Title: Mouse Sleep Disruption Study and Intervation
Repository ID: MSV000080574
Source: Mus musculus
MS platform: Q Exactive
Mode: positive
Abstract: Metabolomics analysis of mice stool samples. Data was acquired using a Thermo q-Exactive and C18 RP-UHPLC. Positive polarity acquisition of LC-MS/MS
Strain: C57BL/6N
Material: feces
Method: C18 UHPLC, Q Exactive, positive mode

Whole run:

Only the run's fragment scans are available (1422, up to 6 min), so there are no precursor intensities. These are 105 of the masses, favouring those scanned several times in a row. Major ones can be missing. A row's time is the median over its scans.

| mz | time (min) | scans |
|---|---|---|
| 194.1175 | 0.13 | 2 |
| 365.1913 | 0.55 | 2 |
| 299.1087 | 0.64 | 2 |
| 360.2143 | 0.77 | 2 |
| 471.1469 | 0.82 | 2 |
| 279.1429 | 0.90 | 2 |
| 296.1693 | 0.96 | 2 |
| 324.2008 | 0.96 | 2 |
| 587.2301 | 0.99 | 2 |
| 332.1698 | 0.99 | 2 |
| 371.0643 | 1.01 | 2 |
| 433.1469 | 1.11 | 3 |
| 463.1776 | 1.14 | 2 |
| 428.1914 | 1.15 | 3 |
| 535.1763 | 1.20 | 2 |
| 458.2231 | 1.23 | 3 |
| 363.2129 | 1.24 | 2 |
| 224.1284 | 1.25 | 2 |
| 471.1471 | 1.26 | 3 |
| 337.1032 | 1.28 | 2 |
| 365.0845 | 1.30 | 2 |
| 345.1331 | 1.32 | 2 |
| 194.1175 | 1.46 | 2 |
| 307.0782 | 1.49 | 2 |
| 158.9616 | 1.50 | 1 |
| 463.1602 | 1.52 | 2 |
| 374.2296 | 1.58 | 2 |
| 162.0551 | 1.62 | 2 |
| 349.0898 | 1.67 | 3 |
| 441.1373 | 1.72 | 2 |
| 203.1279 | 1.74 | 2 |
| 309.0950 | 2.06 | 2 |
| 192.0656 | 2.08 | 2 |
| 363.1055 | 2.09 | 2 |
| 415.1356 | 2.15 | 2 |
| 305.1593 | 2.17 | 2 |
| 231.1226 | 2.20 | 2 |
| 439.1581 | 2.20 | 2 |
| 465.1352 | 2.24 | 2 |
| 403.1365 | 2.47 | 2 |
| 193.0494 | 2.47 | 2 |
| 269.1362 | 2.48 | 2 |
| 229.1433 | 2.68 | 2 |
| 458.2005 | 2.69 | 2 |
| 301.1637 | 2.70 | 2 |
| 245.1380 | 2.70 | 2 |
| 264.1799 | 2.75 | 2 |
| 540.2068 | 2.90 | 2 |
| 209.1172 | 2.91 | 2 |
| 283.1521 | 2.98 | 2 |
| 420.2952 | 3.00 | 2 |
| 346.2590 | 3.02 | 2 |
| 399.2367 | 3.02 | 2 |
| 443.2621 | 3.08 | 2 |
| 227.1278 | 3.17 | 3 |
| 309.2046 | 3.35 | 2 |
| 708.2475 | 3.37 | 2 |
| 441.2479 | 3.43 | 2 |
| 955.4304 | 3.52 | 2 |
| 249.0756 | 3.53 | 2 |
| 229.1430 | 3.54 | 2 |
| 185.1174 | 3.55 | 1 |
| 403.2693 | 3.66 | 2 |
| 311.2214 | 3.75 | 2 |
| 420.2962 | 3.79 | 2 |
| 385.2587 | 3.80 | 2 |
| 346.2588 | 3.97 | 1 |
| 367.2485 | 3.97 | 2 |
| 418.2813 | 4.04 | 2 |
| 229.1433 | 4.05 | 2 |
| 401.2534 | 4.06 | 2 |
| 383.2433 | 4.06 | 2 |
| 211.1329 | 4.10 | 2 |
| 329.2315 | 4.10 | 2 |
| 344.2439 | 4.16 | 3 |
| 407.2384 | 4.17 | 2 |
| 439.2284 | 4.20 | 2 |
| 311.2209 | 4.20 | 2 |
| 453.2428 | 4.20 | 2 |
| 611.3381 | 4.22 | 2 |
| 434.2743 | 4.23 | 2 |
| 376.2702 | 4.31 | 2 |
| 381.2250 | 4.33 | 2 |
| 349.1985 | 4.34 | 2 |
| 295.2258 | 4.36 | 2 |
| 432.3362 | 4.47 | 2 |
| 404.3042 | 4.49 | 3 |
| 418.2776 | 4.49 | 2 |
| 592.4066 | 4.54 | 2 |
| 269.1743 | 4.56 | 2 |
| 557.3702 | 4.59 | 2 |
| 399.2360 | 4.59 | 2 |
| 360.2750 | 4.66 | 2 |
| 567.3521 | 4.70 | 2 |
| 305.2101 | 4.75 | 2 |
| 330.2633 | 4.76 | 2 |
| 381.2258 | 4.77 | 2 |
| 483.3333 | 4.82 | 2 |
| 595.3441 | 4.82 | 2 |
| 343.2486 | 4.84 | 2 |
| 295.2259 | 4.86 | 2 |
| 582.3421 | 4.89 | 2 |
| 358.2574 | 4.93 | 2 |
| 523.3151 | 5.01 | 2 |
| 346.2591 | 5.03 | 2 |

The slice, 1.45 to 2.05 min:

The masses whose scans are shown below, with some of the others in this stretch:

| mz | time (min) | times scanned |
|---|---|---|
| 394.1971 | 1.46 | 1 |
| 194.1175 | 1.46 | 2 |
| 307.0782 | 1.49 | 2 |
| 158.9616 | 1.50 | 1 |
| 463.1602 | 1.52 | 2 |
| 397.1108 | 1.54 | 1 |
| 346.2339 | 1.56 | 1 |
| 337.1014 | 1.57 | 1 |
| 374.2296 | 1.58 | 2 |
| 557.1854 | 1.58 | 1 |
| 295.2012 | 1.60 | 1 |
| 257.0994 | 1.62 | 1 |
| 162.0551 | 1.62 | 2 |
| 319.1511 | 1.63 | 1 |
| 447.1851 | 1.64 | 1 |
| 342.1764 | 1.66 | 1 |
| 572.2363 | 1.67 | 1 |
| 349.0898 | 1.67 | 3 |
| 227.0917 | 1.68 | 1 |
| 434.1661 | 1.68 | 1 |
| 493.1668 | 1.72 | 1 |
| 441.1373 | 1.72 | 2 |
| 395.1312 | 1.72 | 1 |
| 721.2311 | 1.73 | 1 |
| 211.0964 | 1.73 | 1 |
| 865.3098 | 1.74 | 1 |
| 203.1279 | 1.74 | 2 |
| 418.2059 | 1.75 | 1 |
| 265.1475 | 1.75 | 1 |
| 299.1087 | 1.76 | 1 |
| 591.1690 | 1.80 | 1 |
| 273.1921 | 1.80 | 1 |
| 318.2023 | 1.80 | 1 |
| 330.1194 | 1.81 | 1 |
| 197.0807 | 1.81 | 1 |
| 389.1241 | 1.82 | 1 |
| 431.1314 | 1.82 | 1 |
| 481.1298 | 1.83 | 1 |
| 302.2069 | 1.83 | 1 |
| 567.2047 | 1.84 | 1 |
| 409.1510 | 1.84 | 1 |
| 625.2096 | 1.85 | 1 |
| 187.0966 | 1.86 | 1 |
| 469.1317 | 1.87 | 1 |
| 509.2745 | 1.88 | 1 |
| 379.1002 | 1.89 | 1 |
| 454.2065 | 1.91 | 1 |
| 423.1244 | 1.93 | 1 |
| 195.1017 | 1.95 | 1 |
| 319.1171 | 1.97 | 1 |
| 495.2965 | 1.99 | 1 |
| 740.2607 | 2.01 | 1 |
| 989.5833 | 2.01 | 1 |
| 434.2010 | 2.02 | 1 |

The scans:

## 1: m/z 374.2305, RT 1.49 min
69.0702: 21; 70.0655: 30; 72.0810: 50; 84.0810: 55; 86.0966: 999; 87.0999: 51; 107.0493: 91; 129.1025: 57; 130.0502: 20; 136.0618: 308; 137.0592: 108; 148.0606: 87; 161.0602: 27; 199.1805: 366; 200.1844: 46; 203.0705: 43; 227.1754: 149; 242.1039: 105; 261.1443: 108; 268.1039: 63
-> [M+H]+ of C17H31N3O6; a weak lead is Ile-Ile-Glu, CCC(C)C(N)C(=O)NC(C(=O)NC(CCC(=O)O)C(=O)O)C(C)CC or something close to it. (p = 0.51).
Peak formulas, by exact mass:
72.0810 = C4H10N+
84.0810 = C5H10N+
86.0966 = C5H12N+
107.0493 = C7H7O+
129.1025 = C6H13N2O+
137.0592 = C8H9O2+
148.0606 = C5H10NO4+
199.1805 = C11H23N2O+
203.0705 = C12H11O3+
227.1754 = C12H23N2O2+
242.1039 = C14H14N2O2+•
261.1443 = C11H21N2O5+
Ranked candidates for C17H31N3O6 [M+H]+:
Ile-Ile-Glu, CCC(C)C(N)C(=O)NC(C(=O)NC(CCC(=O)O)C(=O)O)C(C)CC, p=0.16
Leu-Leu-Glu, CC(C)CC(N)C(=O)NC(CC(C)C)C(=O)NC(CCC(=O)O)C(=O)O, p=0.10
Ile-Leu-Glu, CCC(C)C(N)C(=O)NC(CC(C)C)C(=O)NC(CCC(=O)O)C(=O)O, p=0.07
Leu-Ile-Glu, CCC(C)C(NC(=O)C(N)CC(C)C)C(=O)NC(CCC(=O)O)C(=O)O, p=0.05
something else, p=0.62

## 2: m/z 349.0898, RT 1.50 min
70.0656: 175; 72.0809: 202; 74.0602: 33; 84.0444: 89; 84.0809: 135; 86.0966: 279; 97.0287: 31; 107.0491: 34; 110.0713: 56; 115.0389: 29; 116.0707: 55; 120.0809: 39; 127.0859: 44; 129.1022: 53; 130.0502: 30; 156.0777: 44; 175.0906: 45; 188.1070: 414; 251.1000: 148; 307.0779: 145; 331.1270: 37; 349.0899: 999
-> Precursor loses C2H2O to 307.0779. Low-mass fragments fit 130.0502 C5H8NO3+, 120.0809 C8H10N+, 116.0707 C5H10NO2+, 115.0389 C5H7O3+, 97.0287 C5H5O2+, 86.0966 C5H12N+, 84.0809 C5H10N+, 84.0444 C4H6NO+, 74.0602 C3H8NO+, 72.0809 C4H10N+, 70.0656 C4H8N+. Possible markers: 86.0966 (leucine or isoleucine immonium), 84.0809 (lysine or pipecolate immonium), 84.0444 (glutamate or glutamine fragment).

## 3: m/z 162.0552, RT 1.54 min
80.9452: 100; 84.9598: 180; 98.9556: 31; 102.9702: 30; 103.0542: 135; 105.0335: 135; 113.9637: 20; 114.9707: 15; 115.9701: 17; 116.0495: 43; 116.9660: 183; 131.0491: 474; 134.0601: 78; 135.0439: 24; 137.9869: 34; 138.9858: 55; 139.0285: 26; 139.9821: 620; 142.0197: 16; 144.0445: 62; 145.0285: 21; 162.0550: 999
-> Best ion formula, uncertain: C9H8NO2+.

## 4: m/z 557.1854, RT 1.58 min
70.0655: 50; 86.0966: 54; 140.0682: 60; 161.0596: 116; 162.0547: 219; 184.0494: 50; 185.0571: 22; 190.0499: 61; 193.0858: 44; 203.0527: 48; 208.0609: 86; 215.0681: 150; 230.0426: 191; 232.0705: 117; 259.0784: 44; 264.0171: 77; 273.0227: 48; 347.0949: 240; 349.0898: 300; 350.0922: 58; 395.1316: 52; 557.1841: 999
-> Precursor loses C6H10O5 to 395.1316. Low-mass fragments fit 86.0966 C5H12N+, 70.0655 C4H8N+. Possible markers: 86.0966 (leucine or isoleucine immonium), 70.0655 (proline immonium).

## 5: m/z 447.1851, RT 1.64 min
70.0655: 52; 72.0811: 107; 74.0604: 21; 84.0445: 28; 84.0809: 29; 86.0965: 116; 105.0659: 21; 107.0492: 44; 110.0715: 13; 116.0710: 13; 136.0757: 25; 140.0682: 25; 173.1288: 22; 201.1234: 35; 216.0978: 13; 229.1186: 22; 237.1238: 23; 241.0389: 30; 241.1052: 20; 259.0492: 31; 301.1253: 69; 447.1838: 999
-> Low-mass fragments fit 116.0710 C5H10NO2+, 86.0965 C5H12N+, 84.0809 C5H10N+, 84.0445 C4H6NO+, 74.0604 C3H8NO+, 72.0811 C4H10N+, 70.0655 C4H8N+. Possible markers: 86.0965 (leucine or isoleucine immonium), 84.0809 (lysine or pipecolate immonium), 84.0445 (glutamate or glutamine fragment).

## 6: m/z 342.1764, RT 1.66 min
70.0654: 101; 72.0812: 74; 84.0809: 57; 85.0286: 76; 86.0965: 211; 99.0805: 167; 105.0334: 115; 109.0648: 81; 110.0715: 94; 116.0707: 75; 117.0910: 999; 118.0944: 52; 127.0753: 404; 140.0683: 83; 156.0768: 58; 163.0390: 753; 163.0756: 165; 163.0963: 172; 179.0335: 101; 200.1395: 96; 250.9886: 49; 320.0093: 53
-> Best ion formula, uncertain: C13H28NO9+. The call may need more than this one scan. (p = 0.54).
Peak formulas, by exact mass:
85.0286 = C4H5O2+
99.0805 = C6H11O+
105.0334 = C7H5O+
109.0648 = C7H9O+
117.0910 = C6H13O2+
127.0753 = C7H11O2+
163.0390 = C9H7O3+
163.0756 = C10H11O2+
163.0963 = C7H15O4+
179.0335 = C9H7O4+

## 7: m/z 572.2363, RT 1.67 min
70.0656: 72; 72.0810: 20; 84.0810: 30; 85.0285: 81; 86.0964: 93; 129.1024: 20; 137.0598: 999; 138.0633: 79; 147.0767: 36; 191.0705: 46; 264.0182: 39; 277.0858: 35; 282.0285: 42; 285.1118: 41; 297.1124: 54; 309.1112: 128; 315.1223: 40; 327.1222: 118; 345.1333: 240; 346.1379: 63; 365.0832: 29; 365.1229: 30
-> Ion C26H38NO13+, likely [M+NH4]+ of C26H34O13; structure open. (p = 0.96).
Peak formulas, by exact mass:
85.0285 = C4H5O2+
137.0598 = C8H9O2+
191.0705 = C11H11O3+
285.1118 = C17H17O4+
297.1124 = C18H17O4+
309.1112 = C19H17O4+
315.1223 = C18H19O5+
345.1333 = C19H21O6+
Ranked candidates for C26H34O13 [M+NH4]+:
COc1cc(C2OCC(O)(Cc3ccc(OC4OC(CO)C(O)C(O)C4O)c(OC)c3)C2(O)CO)ccc1O, p=0.06
COc1cc(CC2(O)COC(c3ccc(OC4OC(CO)C(O)C(O)C4O)c(OC)c3)C2(O)CO)ccc1O, p=0.04
something else, p=0.90

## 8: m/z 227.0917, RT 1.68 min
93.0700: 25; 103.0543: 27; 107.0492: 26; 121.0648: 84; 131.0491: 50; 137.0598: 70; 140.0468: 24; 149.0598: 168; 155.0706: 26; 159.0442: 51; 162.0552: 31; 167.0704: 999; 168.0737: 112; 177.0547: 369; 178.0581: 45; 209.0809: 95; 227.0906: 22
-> Ion C11H15O5+, likely [M+H]+ of C11H14O5; structure open. (p = 0.98).
Peak formulas, by exact mass:
121.0648 = C8H9O+
131.0491 = C9H7O+
137.0598 = C8H9O2+ (loss of C3H6O3)
149.0598 = C9H9O2+ (loss of C2H6O3)
159.0442 = C10H7O2+
167.0704 = C9H11O3+ (loss of C2H4O2)
177.0547 = C10H9O3+
209.0809 = C11H13O4+ (loss of H2O)
227.0906 = C11H15O5+ precursor

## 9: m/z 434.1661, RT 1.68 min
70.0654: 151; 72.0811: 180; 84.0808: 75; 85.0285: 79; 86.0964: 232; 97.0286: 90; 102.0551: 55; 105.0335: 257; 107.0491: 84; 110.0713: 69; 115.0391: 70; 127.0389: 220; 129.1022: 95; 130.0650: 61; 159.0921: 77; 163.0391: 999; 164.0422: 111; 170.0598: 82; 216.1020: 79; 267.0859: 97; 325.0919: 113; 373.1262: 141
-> Low-mass fragments fit 130.0650 C9H8N+, 115.0391 C5H7O3+, 102.0551 C4H8NO2+, 86.0964 C5H12N+, 85.0285 C4H5O2+, 84.0808 C5H10N+, 72.0811 C4H10N+, 70.0654 C4H8N+. Possible markers: 86.0964 (leucine or isoleucine immonium), 70.0654 (proline immonium).

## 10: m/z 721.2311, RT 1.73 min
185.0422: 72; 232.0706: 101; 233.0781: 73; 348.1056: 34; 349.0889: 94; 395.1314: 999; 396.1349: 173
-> Ion C32H42NaO17+, likely [M+Na]+ of C32H42O17; structure open. (p = 0.84).
Peak formulas, by exact mass:
185.0422 = C6H10NaO5+
232.0706 = C11H13NaO4+•
233.0781 = C11H14NaO4+
349.0889 = C15H18NaO8+

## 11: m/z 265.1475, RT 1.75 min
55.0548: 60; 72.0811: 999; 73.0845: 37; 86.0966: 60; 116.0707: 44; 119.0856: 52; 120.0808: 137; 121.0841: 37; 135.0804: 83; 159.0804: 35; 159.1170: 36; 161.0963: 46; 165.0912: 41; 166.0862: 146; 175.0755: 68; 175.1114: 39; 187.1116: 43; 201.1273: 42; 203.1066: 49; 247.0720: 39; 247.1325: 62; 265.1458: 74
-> Low-mass fragments fit 120.0808 C8H10N+, 119.0856 C9H11+, 86.0966 C5H12N+, 72.0811 C4H10N+, 55.0548 C4H7+. Ranked ion formulas (unconfirmed): C13H21N4S+ 0.10.

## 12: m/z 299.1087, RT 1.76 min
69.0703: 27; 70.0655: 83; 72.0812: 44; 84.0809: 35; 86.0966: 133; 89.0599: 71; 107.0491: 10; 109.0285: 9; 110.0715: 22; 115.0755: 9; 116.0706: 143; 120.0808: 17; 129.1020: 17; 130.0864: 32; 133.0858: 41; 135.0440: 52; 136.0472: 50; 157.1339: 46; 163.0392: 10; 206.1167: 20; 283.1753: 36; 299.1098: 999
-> Low-mass fragments fit 89.0599 C4H9O2+, 86.0966 C5H12N+, 84.0809 C5H10N+, 72.0812 C4H10N+, 70.0655 C4H8N+, 69.0703 C5H9+. Possible markers: 89.0599 (polyethylene glycol unit), 86.0966 (leucine or isoleucine immonium), 84.0809 (lysine or pipecolate immonium). Ranked ion formulas (unconfirmed): C9H19N2O9+ 0.18.

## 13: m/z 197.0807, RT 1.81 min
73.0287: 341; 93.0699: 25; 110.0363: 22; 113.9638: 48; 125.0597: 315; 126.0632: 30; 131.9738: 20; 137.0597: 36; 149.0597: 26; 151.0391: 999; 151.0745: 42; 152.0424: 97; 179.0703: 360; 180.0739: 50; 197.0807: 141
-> [M+H]+ of C10H12O4; best candidate, uncertain: beta-Hydroxypropiovanillone, COc1cc(C(=O)CCO)ccc1O. (p = 0.56).
Peak formulas, by exact mass:
73.0287 = C3H5O2+
125.0597 = C7H9O2+ (loss of C3H4O2)
151.0391 = C8H7O3+ (loss of C2H6O)
151.0745 = C9H11O2+ (loss of CH2O2)
179.0703 = C10H11O3+ (loss of H2O)
197.0807 = C10H13O4+ precursor
Ranked candidates for C10H12O4 [M+H]+:
beta-Hydroxypropiovanillone, COc1cc(C(=O)CCO)ccc1O, p=0.56
3-hydroxy-1-(3-hydroxy-4-methoxyphenyl)propan-1-one, COc1ccc(C(=O)CCO)cc1O, p=0.03
something else, p=0.41

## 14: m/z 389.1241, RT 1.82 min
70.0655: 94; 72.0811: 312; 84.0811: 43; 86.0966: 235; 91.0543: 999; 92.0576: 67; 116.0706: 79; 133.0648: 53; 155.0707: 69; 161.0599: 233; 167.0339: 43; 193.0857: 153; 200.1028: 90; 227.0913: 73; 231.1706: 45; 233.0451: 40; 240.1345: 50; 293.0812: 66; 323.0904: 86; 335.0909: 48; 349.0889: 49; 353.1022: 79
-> Low-mass fragments fit 155.0707 C8H11O3+, 116.0706 C5H10NO2+, 91.0543 C7H7+, 86.0966 C5H12N+, 72.0811 C4H10N+, 70.0655 C4H8N+. Possible markers: 91.0543 (benzyl or tropylium), 86.0966 (leucine or isoleucine immonium). Ranked ion formulas (unconfirmed): C21H17N4O4+ 0.18.

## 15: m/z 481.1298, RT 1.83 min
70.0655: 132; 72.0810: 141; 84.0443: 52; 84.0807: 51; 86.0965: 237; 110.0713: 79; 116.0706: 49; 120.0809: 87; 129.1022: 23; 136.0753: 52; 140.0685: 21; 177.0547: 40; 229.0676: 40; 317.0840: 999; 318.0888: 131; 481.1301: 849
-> Low-mass fragments fit 120.0809 C8H10N+, 86.0965 C5H12N+, 84.0807 C5H10N+, 84.0443 C4H6NO+, 72.0810 C4H10N+, 70.0655 C4H8N+. Possible markers: 86.0965 (leucine or isoleucine immonium). Ranked ion formulas (unconfirmed): C17H25N2O14+ 0.25.

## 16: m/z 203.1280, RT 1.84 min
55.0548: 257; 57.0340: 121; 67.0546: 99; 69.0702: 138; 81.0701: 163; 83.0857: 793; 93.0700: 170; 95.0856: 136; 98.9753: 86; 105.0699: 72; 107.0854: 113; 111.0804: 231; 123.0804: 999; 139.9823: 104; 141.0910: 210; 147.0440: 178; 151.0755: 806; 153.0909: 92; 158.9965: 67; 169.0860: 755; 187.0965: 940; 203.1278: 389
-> Composition C10H19O4+; not identified further. (p = 0.98).
Peak formulas, by exact mass:
55.0548 = C4H7+
57.0340 = C3H5O+
67.0546 = C5H7+
69.0702 = C5H9+
81.0701 = C6H9+
83.0857 = C6H11+
93.0700 = C7H9+
95.0856 = C7H11+
105.0699 = C8H9+
107.0854 = C8H11+
111.0804 = C7H11O+ (loss of C3H8O3)
123.0804 = C8H11O+
141.0910 = C8H13O2+ (loss of C2H6O2)
151.0755 = C9H11O2+
153.0909 = C9H13O2+
169.0860 = C9H13O3+
187.0965 = C9H15O4+ (loss of CH4)
203.1278 = C10H19O4+ precursor

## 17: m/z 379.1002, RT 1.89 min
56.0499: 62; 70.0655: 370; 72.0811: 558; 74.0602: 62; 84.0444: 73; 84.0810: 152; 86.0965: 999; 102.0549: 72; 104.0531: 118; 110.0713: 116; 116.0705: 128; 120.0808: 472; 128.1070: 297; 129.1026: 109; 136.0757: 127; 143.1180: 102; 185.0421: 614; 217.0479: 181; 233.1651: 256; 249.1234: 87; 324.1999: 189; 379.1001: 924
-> Precursor loses C6H10O5 to 217.0479. Low-mass fragments fit 129.1026 C6H13N2O+, 120.0808 C8H10N+, 116.0705 C5H10NO2+, 102.0549 C4H8NO2+, 86.0965 C5H12N+, 84.0810 C5H10N+, 84.0444 C4H6NO+, 74.0602 C3H8NO+, 72.0811 C4H10N+, 70.0655 C4H8N+, 56.0499 C3H6N+. Possible markers: 120.0808 (phenylalanine immonium), 86.0965 (leucine or isoleucine immonium), 84.0810 (lysine or pipecolate immonium).

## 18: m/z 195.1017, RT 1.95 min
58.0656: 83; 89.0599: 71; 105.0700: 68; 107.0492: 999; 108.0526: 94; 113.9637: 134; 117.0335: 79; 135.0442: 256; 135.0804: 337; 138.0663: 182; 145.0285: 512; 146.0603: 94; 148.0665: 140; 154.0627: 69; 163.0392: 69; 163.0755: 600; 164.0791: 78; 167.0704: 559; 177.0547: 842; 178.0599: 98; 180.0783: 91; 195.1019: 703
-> Ion C11H15O3+, likely [M+H]+ of C11H14O3; structure open. (p = 0.71).
Peak formulas, by exact mass:
105.0700 = C8H9+ (loss of C3H6O3)
107.0492 = C7H7O+ (loss of C4H8O2)
117.0335 = C8H5O+
135.0442 = C8H7O2+ (loss of C3H8O)
135.0804 = C9H11O+ (loss of C2H4O2)
163.0755 = C10H11O2+ (loss of CH4O)
167.0704 = C9H11O3+ (loss of C2H4)
195.1019 = C11H15O3+ precursor
Ranked candidates for C11H14O3 [M+H]+:
2,6-Dimethoxy-4-(1-propenyl)phenol, CC=Cc1cc(OC)c(O)c(OC)c1, p=0.31
COc1cc2c(c(OC)c1O)CCC2, p=0.04
2,4-dimethoxy-6-[(E)-prop-1-enyl]phenol, CC=Cc1cc(OC)cc(OC)c1O, p=0.04
something else, p=0.61

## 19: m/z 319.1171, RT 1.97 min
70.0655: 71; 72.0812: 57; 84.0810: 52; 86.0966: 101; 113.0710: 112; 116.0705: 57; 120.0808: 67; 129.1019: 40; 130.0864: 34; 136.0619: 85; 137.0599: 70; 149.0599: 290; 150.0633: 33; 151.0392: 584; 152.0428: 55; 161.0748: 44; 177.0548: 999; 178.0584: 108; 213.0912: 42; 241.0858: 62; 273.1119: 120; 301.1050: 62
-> Precursor loses CH2O2 to 273.1119. Low-mass fragments fit 120.0808 C8H10N+, 116.0705 C5H10NO2+, 113.0710 C5H9N2O+, 86.0966 C5H12N+, 84.0810 C5H10N+, 72.0812 C4H10N+, 70.0655 C4H8N+.

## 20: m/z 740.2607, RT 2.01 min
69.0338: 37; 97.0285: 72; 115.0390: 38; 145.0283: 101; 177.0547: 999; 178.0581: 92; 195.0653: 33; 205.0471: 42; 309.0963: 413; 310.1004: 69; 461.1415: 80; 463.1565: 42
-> Ion C30H46NO20+, likely [M+NH4]+ of C30H42O20; structure open. (p = 0.99).
Peak formulas, by exact mass:
97.0285 = C5H5O2+
145.0283 = C9H5O2+
177.0547 = C10H9O3+
309.0963 = C15H17O7+
Ranked candidates for C30H42O20 [M+NH4]+:
COc1cc(C=CC(=O)OCC2OC(OC3C(O)COC(OC4COC(OC5COC(O)C(O)C5O)C(O)C4O)C3O)C(O)C2O)ccc1O, p=0.09
COc1cc(C=CC(=O)OCC2OC(OC3C(O)COC(OC4COC(O)C(O)C4O)C3O)C(OC3OCC(O)C(O)C3O)C2O)ccc1O, p=0.07
COc1cc(C=CC(=O)OCC2OC(OC3C(OC4OCC(O)C(O)C4O)COC(OC(CO)C(O)C(O)C=O)C3O)C(O)C2O)ccc1O, p=0.04
something else, p=0.80

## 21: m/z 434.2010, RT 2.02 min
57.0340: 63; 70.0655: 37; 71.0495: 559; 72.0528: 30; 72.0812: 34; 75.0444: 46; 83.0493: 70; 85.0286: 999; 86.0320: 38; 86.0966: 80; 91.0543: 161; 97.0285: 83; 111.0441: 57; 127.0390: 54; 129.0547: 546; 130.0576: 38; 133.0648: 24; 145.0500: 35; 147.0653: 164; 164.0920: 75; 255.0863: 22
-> Ion C19H32NO10+, likely [M+NH4]+ of C19H28O10; structure open. (p = 0.99).
Peak formulas, by exact mass:
57.0340 = C3H5O+
71.0495 = C4H7O+
75.0444 = C3H7O2+
83.0493 = C5H7O+
85.0286 = C4H5O2+
91.0543 = C7H7+
97.0285 = C5H5O2+
111.0441 = C6H7O2+
127.0390 = C6H7O3+
129.0547 = C6H9O3+
147.0653 = C6H11O4+
164.0920 = C6H14NO4+
Ranked candidates for C19H28O10 [M+NH4]+:
hydrangeifolin I, CC1OC(OCC2OC(OCc3ccccc3)C(O)C(O)C2O)C(O)C(O)C1O, p=0.15
CC1OC(OC2C(OCc3ccccc3)OC(CO)C(O)C2O)C(O)C(O)C1O, p=0.12
something else, p=0.73

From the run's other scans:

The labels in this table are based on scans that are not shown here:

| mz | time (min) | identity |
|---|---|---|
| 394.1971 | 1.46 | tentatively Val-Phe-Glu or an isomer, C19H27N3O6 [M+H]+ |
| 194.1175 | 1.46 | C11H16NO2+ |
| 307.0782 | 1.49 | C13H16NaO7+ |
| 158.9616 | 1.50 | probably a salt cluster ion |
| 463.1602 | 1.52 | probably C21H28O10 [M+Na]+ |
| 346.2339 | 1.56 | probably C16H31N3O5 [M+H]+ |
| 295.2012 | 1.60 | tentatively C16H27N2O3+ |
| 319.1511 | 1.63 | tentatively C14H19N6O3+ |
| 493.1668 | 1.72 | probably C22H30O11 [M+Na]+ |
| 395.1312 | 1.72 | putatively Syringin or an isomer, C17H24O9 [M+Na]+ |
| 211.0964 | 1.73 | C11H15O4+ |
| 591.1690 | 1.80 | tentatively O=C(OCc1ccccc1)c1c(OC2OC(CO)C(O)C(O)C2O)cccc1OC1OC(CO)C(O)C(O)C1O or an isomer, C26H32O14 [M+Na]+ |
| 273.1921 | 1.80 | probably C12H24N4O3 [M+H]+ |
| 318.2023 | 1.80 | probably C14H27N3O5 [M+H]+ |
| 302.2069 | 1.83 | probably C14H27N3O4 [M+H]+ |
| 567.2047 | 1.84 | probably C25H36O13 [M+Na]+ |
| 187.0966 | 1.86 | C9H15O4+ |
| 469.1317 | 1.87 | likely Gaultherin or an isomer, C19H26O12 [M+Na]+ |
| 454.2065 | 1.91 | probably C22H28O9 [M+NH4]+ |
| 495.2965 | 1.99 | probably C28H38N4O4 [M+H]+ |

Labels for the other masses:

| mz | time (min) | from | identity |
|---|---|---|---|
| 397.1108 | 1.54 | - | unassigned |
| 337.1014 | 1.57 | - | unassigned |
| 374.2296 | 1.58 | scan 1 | tentatively Ile-Ile-Glu or an isomer, C17H31N3O6 [M+H]+ |
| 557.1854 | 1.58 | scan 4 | unassigned |
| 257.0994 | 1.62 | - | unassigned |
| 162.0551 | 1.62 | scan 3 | tentatively C9H8NO2+ |
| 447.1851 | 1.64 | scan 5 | unassigned |
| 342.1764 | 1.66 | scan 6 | tentatively C13H28NO9+ |
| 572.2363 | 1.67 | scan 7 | probably C26H34O13 [M+NH4]+ |
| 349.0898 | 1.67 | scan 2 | unassigned |
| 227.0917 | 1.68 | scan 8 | probably C11H14O5 [M+H]+ |
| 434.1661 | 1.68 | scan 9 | unassigned |
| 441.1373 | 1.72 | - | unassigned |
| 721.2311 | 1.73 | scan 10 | probably C32H42O17 [M+Na]+ |
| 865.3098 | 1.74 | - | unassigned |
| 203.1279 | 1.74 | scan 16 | C10H19O4+ |
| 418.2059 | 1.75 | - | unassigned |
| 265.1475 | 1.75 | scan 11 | unassigned |
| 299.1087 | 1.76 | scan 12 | unassigned |
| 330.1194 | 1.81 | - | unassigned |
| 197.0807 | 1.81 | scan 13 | tentatively beta-Hydroxypropiovanillone, C10H12O4 [M+H]+ |
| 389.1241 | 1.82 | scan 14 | unassigned |
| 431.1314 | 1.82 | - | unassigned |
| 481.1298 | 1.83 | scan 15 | unassigned |
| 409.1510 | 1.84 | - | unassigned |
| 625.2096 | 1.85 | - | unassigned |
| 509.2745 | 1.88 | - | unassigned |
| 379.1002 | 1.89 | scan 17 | unassigned |
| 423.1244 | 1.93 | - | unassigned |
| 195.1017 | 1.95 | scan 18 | probably C11H14O3 [M+H]+ |
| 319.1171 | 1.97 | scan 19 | unassigned |
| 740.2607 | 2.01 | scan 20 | probably C30H42O20 [M+NH4]+ |
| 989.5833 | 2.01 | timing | probably [2M+H]+ of the molecule that gives 495.2965 (C28H38N4O4) |
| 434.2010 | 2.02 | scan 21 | probably C19H28O10 [M+NH4]+ |

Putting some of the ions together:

- At 1.99 min, 2 masses probably come from one molecule, C28H38N4O4: 495.2965 [M+H]+ and 989.5833 [2M+H]+.